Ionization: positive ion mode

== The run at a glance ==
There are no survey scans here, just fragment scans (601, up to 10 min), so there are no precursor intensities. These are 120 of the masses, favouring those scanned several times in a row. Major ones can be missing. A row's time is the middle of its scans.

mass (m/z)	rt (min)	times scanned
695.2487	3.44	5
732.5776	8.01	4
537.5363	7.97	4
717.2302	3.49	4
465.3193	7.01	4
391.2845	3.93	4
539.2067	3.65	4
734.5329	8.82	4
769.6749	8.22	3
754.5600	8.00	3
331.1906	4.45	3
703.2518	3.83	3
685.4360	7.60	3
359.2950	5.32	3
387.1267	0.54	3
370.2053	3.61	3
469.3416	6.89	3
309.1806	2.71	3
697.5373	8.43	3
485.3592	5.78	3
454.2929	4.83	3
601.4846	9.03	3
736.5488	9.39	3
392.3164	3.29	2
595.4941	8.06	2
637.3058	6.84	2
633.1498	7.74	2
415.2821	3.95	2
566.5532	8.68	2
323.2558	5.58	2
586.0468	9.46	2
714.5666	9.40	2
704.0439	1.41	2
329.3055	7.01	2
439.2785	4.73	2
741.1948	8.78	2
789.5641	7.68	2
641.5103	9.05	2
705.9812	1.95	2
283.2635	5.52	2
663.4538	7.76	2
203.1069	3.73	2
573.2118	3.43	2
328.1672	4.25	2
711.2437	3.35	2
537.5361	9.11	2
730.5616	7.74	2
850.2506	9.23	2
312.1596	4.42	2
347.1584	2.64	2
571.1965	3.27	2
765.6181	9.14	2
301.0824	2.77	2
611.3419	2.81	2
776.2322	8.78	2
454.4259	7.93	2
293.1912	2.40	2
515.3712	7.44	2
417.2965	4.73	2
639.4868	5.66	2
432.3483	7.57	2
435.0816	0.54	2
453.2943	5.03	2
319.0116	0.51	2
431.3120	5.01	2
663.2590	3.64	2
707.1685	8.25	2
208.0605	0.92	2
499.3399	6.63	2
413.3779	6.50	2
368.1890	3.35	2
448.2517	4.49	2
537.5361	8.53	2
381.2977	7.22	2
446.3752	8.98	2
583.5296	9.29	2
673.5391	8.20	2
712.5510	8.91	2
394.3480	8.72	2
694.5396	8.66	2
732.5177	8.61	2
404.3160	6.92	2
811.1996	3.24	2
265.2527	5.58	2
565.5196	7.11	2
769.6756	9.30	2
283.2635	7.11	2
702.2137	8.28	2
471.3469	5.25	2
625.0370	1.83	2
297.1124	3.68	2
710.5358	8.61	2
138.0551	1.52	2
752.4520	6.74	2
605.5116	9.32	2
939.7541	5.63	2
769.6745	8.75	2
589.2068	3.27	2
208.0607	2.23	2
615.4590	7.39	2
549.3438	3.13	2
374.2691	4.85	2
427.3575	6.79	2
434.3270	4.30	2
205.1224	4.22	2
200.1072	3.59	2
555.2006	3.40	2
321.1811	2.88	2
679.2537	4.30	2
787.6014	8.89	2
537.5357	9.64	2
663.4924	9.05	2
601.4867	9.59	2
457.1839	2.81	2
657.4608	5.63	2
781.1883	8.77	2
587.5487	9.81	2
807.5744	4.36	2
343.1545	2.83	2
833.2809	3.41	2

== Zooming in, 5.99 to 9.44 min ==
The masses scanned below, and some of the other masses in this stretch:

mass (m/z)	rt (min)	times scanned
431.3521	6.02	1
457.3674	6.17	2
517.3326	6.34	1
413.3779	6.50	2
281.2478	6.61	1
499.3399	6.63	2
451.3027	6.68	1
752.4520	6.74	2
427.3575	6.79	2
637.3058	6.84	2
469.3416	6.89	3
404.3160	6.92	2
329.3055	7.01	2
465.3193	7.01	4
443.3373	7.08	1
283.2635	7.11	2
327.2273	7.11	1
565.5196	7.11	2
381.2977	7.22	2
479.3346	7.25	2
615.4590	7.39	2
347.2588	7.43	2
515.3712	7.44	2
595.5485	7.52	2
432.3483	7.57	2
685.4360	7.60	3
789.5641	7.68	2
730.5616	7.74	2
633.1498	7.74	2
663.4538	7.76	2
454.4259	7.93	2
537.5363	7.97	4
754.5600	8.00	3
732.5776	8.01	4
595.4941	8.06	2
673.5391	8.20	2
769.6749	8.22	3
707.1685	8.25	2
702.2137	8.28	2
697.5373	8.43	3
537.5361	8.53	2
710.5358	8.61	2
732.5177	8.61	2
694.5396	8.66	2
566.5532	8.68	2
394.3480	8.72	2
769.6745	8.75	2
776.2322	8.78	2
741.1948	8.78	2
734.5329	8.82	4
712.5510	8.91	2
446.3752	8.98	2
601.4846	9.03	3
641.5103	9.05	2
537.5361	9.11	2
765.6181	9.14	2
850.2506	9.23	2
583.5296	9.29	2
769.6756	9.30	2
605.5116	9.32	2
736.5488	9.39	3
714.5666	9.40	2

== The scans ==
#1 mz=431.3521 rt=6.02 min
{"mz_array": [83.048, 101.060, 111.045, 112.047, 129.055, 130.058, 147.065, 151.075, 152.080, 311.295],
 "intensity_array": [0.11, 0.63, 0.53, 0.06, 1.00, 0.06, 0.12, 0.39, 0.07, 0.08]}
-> Ion formula probably C28H47O3+. Estimated probability 0.66.

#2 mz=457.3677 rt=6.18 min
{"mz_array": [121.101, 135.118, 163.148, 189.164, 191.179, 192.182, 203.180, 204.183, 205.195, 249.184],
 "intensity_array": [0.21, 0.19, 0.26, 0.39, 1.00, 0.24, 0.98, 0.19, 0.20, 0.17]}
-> Ion formula C30H49O3+; adduct and structure open. Estimated probability 1.00. Likely class: Prenol lipids.

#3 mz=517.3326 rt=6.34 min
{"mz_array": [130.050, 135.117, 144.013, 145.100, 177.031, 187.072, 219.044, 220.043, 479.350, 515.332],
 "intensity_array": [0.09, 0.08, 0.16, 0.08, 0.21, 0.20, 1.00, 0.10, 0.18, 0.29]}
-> Fragments with one fitting formula: 135.117 C10H15+, 130.050 C5H8NO3+. Formula: undetermined. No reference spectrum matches.

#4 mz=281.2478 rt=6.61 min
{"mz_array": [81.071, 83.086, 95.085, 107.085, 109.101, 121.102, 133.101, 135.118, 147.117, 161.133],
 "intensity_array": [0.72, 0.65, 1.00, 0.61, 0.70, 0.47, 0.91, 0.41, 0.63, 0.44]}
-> Fragment formulas: 133.101 C10H13+, 95.085 C7H11+. Ion formula C18H33O2+; adduct and structure open. Estimated probability 1.00. Likely class: Fatty Acyls.

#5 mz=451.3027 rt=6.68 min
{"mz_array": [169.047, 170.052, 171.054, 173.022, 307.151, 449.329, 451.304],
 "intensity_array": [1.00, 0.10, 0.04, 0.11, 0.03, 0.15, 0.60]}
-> Ion formula probably C24H44NaO6+. Estimated probability 0.66. Likely class: Fatty Acyls.
Structure candidates for C24H44O6 [M+Na]+, most likely first:
Sorbitan monooleate, CCCCCCCCC=CCCCCCCCC(=O)OCC(O)C1OCC(O)C1O 46%
other 54%

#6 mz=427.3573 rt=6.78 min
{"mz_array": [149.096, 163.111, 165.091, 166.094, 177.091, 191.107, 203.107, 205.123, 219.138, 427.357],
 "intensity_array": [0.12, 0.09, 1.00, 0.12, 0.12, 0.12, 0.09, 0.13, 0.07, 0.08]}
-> Ion formula C29H47O2+; adduct and structure open. Estimated probability 0.94. Likely class: Prenol lipids.
Structure candidates for C29H46O2 [M+H]+, most likely first:
CC(C)=CCCC(C)=CCCC(C)CCCC1(C)CCc2c(C)c(O)c(C)c(C)c2O1 48%
other 52%

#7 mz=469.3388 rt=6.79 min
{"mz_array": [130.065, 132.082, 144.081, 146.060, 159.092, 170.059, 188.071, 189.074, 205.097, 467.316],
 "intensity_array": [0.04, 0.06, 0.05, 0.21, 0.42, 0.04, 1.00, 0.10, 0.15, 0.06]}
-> Fragments with one fitting formula: 159.092 C10H11N2+, 144.081 C10H10N+. Commonly read as 159.092 (tryptophan immonium), though other structures fit. Formula: undetermined. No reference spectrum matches.

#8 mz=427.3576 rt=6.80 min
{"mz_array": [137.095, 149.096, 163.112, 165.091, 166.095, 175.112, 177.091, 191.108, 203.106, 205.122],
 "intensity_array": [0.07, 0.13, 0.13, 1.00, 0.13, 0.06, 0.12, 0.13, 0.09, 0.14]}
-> Assigned ions: 205.122 C13H17O2+, 165.091 C10H13O2+. Ion formula C29H47O2+; adduct and structure open. Estimated probability 0.94. Likely class: Prenol lipids.
Structure candidates for C29H46O2 [M+H]+, most likely first:
CC(C)=CCCC(C)=CCCC(C)CCCC1(C)CCc2c(C)c(O)c(C)c(C)c2O1 48%
other 52%

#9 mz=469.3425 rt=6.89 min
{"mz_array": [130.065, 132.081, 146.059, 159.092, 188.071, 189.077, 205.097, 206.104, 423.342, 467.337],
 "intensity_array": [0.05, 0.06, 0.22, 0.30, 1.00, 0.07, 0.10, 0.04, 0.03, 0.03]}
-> Fragments: 205.097 C11H13N2O2+, 188.071 C11H10NO2+, 159.092 C10H11N2+, 132.081 C9H10N+. Ion formula C29H45N2O3+; adduct and structure open. Estimated probability 1.00. Likely class: Carboxylic acids and derivatives.

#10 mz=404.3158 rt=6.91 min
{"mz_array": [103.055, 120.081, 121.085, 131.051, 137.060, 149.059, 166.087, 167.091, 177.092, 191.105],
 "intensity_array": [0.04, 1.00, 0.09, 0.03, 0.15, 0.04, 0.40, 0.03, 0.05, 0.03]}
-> Diagnostic: 120.081 phenylalanine immonium. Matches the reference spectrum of Phe-C16:0. Formula C25H41NO3, ion [M+H]+, structure C(CCCCCCCCCCCCC)CC(=O)NC(Cc1ccccc1)C(=O)O. Alternative with the same formula: FA 16:0 amide of phenylalanine.

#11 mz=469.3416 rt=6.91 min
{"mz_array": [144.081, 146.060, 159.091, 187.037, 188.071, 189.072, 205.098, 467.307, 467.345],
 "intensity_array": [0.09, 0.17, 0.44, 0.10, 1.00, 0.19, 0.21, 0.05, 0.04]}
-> Assigned ions: 205.098 C11H13N2O2+, 188.071 C11H10NO2+, 159.091 C10H11N2+, 146.060 C9H8NO+. Ion C29H45N2O3+, likely [M+H]+ of C29H44N2O3; structure open. Estimated probability 0.98. Likely class: Carboxylic acids and derivatives.

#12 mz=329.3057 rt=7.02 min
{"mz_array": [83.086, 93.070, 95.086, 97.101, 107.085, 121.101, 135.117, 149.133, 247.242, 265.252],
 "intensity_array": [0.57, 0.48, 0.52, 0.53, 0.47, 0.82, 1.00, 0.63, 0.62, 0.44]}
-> Ion C20H41O3+, likely [M+H]+ of C20H40O3; structure open. Estimated probability 0.96. Likely class: Fatty Acyls.
Structure candidates for C20H40O3 [M+H]+, most likely first:
ethyl 18-hydroxyoctadecanoate, CCOC(=O)CCCCCCCCCCCCCCCCCO 8%
ethyl 12-hydroxyoctadecanoate, CCCCCCC(O)CCCCCCCCCCC(=O)OCC 6%
ethyl 10-hydroxyoctadecanoate, CCCCCCCCC(O)CCCCCCCCC(=O)OCC 4%
other 82%

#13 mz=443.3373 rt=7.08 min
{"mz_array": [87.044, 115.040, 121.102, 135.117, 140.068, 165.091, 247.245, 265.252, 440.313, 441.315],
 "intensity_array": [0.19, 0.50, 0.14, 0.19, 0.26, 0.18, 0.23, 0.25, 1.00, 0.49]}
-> Peaks explained: 265.252 C18H33O+, 135.117 C10H15+, 115.040 C5H7O3+. Ion formula probably C25H47O6+.

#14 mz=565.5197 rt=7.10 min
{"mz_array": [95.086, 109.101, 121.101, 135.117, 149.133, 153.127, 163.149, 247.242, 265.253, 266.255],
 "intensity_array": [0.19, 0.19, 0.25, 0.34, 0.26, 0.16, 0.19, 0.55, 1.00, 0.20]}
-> Ion formula C36H69O4+; adduct and structure open. Estimated probability 1.00. Likely class: Fatty Acyls.

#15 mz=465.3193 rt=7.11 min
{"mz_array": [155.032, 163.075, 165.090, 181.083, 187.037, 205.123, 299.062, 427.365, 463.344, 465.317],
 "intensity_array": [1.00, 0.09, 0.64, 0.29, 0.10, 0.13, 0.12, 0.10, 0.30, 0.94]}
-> Ion formula probably C25H46NaO6+. Estimated probability 0.56.

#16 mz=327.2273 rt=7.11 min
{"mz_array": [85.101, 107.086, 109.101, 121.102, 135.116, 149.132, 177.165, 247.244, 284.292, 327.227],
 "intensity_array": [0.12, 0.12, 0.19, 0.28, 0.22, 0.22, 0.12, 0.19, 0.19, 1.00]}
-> Fragments with one fitting formula: 149.132 C11H17+, 121.102 C9H13+, 109.101 C8H13+, 107.086 C8H11+, 85.101 C6H13+. Formula: undetermined. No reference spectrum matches.

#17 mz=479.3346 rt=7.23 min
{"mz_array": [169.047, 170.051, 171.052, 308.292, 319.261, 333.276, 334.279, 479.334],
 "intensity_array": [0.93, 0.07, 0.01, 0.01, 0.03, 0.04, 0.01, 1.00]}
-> Ion C26H48NaO6+, likely [M+Na]+ of C26H48O6; structure open. Estimated probability 0.75.

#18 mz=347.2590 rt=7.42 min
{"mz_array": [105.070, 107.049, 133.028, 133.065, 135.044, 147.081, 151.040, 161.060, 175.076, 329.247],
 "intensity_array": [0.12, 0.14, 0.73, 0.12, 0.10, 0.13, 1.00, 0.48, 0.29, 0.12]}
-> Fragment formulas: 175.076 C11H11O2+, 161.060 C10H9O2+, 151.040 C8H7O3+, 147.081 C10H11O+, 133.028 C8H5O2+, 107.049 C7H7O+. [M+H]+ of C22H34O3; a weak lead is Ginkgolic acid, CCCCCCC=CCCCCCCCc1cccc(O)c1C(=O)O or something close to it. Estimated probability 0.63. Likely class: Benzene and substituted derivatives.

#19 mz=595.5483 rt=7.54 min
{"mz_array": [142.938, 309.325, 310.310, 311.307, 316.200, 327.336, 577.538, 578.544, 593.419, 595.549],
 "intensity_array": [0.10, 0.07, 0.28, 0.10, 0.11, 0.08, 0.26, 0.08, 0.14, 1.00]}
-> Neutral losses: H2O to 577.538. Formula: undetermined. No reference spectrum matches.

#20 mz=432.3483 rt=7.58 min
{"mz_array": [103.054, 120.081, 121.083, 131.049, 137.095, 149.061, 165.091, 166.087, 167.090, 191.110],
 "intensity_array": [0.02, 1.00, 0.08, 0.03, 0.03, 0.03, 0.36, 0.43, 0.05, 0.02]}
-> Level 2: C27H45NO3 | [M+H]+ | CCCCCCCCCCCCCCCCCC(=O)NC(Cc1ccccc1)C(=O)O Chain isomers are possible.

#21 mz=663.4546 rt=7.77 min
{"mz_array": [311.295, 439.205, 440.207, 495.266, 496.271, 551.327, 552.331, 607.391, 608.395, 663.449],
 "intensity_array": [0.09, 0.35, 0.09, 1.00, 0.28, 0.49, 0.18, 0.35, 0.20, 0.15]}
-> Level 2: Tris(2,4-di-tert-butylphenyl)phosphate | C42H63O4P | [M+H]+ | C(C)(C)(C)c1cc(C(C)(C)C)ccc1OP(=O)(Oc1ccc(C(C)(C)C)cc1C(C)(C)C)Oc1ccc(C(C)(C)C)cc1C(C)(C)C. Compound class: Organic acids and derivatives > Organic phosphoric acids and derivatives.

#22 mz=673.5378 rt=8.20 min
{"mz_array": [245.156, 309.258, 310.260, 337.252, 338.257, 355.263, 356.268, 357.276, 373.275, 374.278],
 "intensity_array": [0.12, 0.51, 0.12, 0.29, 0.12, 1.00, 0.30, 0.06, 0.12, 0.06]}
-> Ion C42H73O6+, likely [M+H]+ of C42H72O6; structure open. Estimated probability 0.95. Likely class: Steroids and steroid derivatives.
Structure candidates for C42H72O6 [M+H]+, most likely first:
CCCCCCC(O)CCCCCCCCCCC(=O)OC1CCC2(C)C(CCC3C2CC(=O)C2(C)C(C(C)CCC(=O)O)CCC32)C1 (in silico) 9%
CCCCCCCCC=CCCCCCCCC(=O)OC1CCC2(C)C(C1)CC(O)C1C2CC(O)C2(C)C(C(C)CCC(=O)O)CCC12 7%
other 84%

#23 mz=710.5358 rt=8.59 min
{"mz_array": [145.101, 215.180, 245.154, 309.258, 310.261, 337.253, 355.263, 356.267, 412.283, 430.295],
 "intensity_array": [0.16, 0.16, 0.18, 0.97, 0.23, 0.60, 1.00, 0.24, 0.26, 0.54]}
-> Peaks explained: 430.295 C26H40NO4+, 355.263 C24H35O2+, 337.253 C24H33O+, 309.258 C23H33+, 245.154 C16H21O2+, 215.180 C16H23+. Ion C44H72NO6+, likely [M+H]+ of C44H71NO6; structure open. Estimated probability 0.96. Likely class: Steroids and steroid derivatives.
Structure candidates for C44H71NO6 [M+H]+, most likely first:
CCCCCC=CCC=CCCCCCCCC(=O)OC1CCC2(C)C(CCC3C2CC(=O)C2(C)C(C(C)CCC(=O)NCC(=O)O)CCC32)C1 (in silico) 21%
other 79%

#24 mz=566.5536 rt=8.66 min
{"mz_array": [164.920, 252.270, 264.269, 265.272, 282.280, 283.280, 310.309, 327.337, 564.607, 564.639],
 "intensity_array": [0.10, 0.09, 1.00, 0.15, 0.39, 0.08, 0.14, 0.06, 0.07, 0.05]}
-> Lipid: Cer 18:1;O2/18:0 (C36H71NO3, [M+H]+).

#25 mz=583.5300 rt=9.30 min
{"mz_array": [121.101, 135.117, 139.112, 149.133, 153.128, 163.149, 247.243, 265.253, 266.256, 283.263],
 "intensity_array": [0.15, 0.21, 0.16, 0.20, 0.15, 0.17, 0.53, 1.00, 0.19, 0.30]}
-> Ion C36H71O5+, likely [M+H]+ of C36H70O5; structure open. Estimated probability 0.92. Likely class: Fatty Acyls.
Structure candidates for C36H70O5 [M+H]+, most likely first:
12-(12-hydroxyoctadecanoyloxy)octadecanoic acid, CCCCCCC(O)CCCCCCCCCCC(=O)OC(CCCCCC)CCCCCCCCCCC(=O)O 16%
12-(7-hydroxyoctadecanoyloxy)octadecanoic acid, CCCCCCCCCCCC(O)CCCCCC(=O)OC(CCCCCC)CCCCCCCCCCC(=O)O 5%
8-hydroxyoctadecanoyl 8-hydroxyoctadecanoate, CCCCCCCCCCC(O)CCCCCCC(=O)OC(=O)CCCCCCC(O)CCCCCCCCCC 3%
other 76%

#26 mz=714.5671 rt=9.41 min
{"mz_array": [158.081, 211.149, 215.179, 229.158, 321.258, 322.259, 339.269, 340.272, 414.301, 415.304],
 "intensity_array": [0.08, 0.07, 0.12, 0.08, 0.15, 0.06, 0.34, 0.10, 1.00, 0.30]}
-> Ion C44H76NO6+, likely [M+H]+ of C44H75NO6; structure open. Estimated probability 0.94. Likely class: Steroids and steroid derivatives.
Structure candidates for C44H75NO6 [M+H]+, most likely first:
CCCCCCCCC=CCCCCCCCC(=O)OC1CCC2(C)C(CCC3C2CC(O)C2(C)C(C(C)CCC(=O)NCC(=O)O)CCC32)C1 (in silico) 14%
other 86%

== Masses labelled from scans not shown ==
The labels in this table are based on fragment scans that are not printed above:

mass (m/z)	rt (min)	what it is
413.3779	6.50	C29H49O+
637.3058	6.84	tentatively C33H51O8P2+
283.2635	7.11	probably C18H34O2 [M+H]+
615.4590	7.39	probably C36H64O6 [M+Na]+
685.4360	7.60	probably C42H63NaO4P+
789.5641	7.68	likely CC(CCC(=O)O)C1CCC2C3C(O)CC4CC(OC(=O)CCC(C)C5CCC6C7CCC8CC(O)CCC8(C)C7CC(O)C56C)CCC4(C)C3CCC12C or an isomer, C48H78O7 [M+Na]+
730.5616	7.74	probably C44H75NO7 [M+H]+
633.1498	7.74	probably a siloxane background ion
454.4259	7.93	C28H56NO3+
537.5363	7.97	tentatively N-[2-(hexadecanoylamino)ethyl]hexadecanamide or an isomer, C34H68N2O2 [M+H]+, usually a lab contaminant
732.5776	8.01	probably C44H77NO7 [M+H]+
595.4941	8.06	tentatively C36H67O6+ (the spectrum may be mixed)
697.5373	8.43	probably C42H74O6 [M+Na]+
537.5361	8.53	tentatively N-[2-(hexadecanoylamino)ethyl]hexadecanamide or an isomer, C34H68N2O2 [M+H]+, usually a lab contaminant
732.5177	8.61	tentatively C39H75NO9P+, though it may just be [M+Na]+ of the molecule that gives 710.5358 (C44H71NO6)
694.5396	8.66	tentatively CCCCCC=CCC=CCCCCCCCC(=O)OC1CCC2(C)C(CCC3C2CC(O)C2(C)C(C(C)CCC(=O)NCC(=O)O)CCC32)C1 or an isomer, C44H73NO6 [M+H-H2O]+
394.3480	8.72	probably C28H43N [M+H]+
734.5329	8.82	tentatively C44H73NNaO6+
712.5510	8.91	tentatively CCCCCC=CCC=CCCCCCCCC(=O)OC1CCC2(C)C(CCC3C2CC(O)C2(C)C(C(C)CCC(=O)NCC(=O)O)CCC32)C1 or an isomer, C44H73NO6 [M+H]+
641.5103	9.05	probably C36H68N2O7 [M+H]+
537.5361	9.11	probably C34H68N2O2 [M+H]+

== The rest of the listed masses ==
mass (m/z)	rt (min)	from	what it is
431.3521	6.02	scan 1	tentatively C28H47O3+
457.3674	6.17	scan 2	C30H49O3+
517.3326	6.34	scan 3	unknown
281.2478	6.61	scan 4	C18H33O2+
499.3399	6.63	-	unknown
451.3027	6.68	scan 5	tentatively C24H44NaO6+
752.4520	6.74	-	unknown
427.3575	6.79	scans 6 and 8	C29H47O2+
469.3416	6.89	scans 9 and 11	probably C29H44N2O3 [M+H]+
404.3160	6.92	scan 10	putatively Phe-C16:0 or an isomer, C25H41NO3 [M+H]+
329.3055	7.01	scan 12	probably C20H40O3 [M+H]+
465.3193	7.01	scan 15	tentatively C25H46NaO6+
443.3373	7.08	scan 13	tentatively C25H47O6+
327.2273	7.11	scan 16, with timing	probably [M+2Na-H]+ of the molecule that gives 283.2635 (C18H34O2)
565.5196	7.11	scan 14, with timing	probably [2M+H]+ of the molecule that gives 283.2635 (C18H34O2)
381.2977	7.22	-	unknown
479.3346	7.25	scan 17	probably C26H48O6 [M+Na]+
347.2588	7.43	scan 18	tentatively Ginkgolic acid or an isomer, C22H34O3 [M+H]+
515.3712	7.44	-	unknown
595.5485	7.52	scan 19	unknown
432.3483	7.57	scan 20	putatively CCCCCCCCCCCCCCCCCC(=O)NC(Cc1ccccc1)C(=O)O or an isomer, C27H45NO3 [M+H]+
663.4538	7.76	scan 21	putatively Tris(2,4-di-tert-butylphenyl)phosphate, C42H63O4P [M+H]+, usually a lab contaminant
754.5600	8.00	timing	probably [M+Na]+ of the molecule that gives 732.5776 (C44H77NO7)
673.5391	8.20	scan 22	probably C42H72O6 [M+H]+
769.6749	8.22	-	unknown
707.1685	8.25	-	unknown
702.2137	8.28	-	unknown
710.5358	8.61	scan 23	probably C44H71NO6 [M+H]+
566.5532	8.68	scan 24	Cer 18:1;O2/18:0, C36H71NO3 [M+H]+
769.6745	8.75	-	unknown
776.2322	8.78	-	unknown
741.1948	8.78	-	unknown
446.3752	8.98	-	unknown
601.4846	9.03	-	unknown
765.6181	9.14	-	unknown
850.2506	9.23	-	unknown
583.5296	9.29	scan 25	probably C36H70O5 [M+H]+
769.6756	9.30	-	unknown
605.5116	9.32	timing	probably [M+Na]+ of the molecule that gives 583.5296 (C36H70O5)
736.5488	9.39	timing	probably [M+Na]+ of the molecule that gives 714.5666 (C44H75NO6)
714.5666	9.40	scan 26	probably C44H75NO6 [M+H]+

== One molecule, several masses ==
- At 7.11 min, 3 masses probably come from one molecule, C18H34O2: 283.2635 [M+H]+, 327.2273 [M+2Na-H]+ and 565.5196 [2M+H]+.
- At 8.01 min, 2 masses probably come from one molecule, C44H77NO7: 732.5776 [M+H]+ and 754.5600 [M+Na]+.
- At 9.29 min, 2 masses probably come from one molecule, C36H70O5: 583.5296 [M+H]+ and 605.5116 [M+Na]+.
- At 9.40 min, 2 masses probably come from one molecule, C44H75NO6: 714.5666 [M+H]+ and 736.5488 [M+Na]+.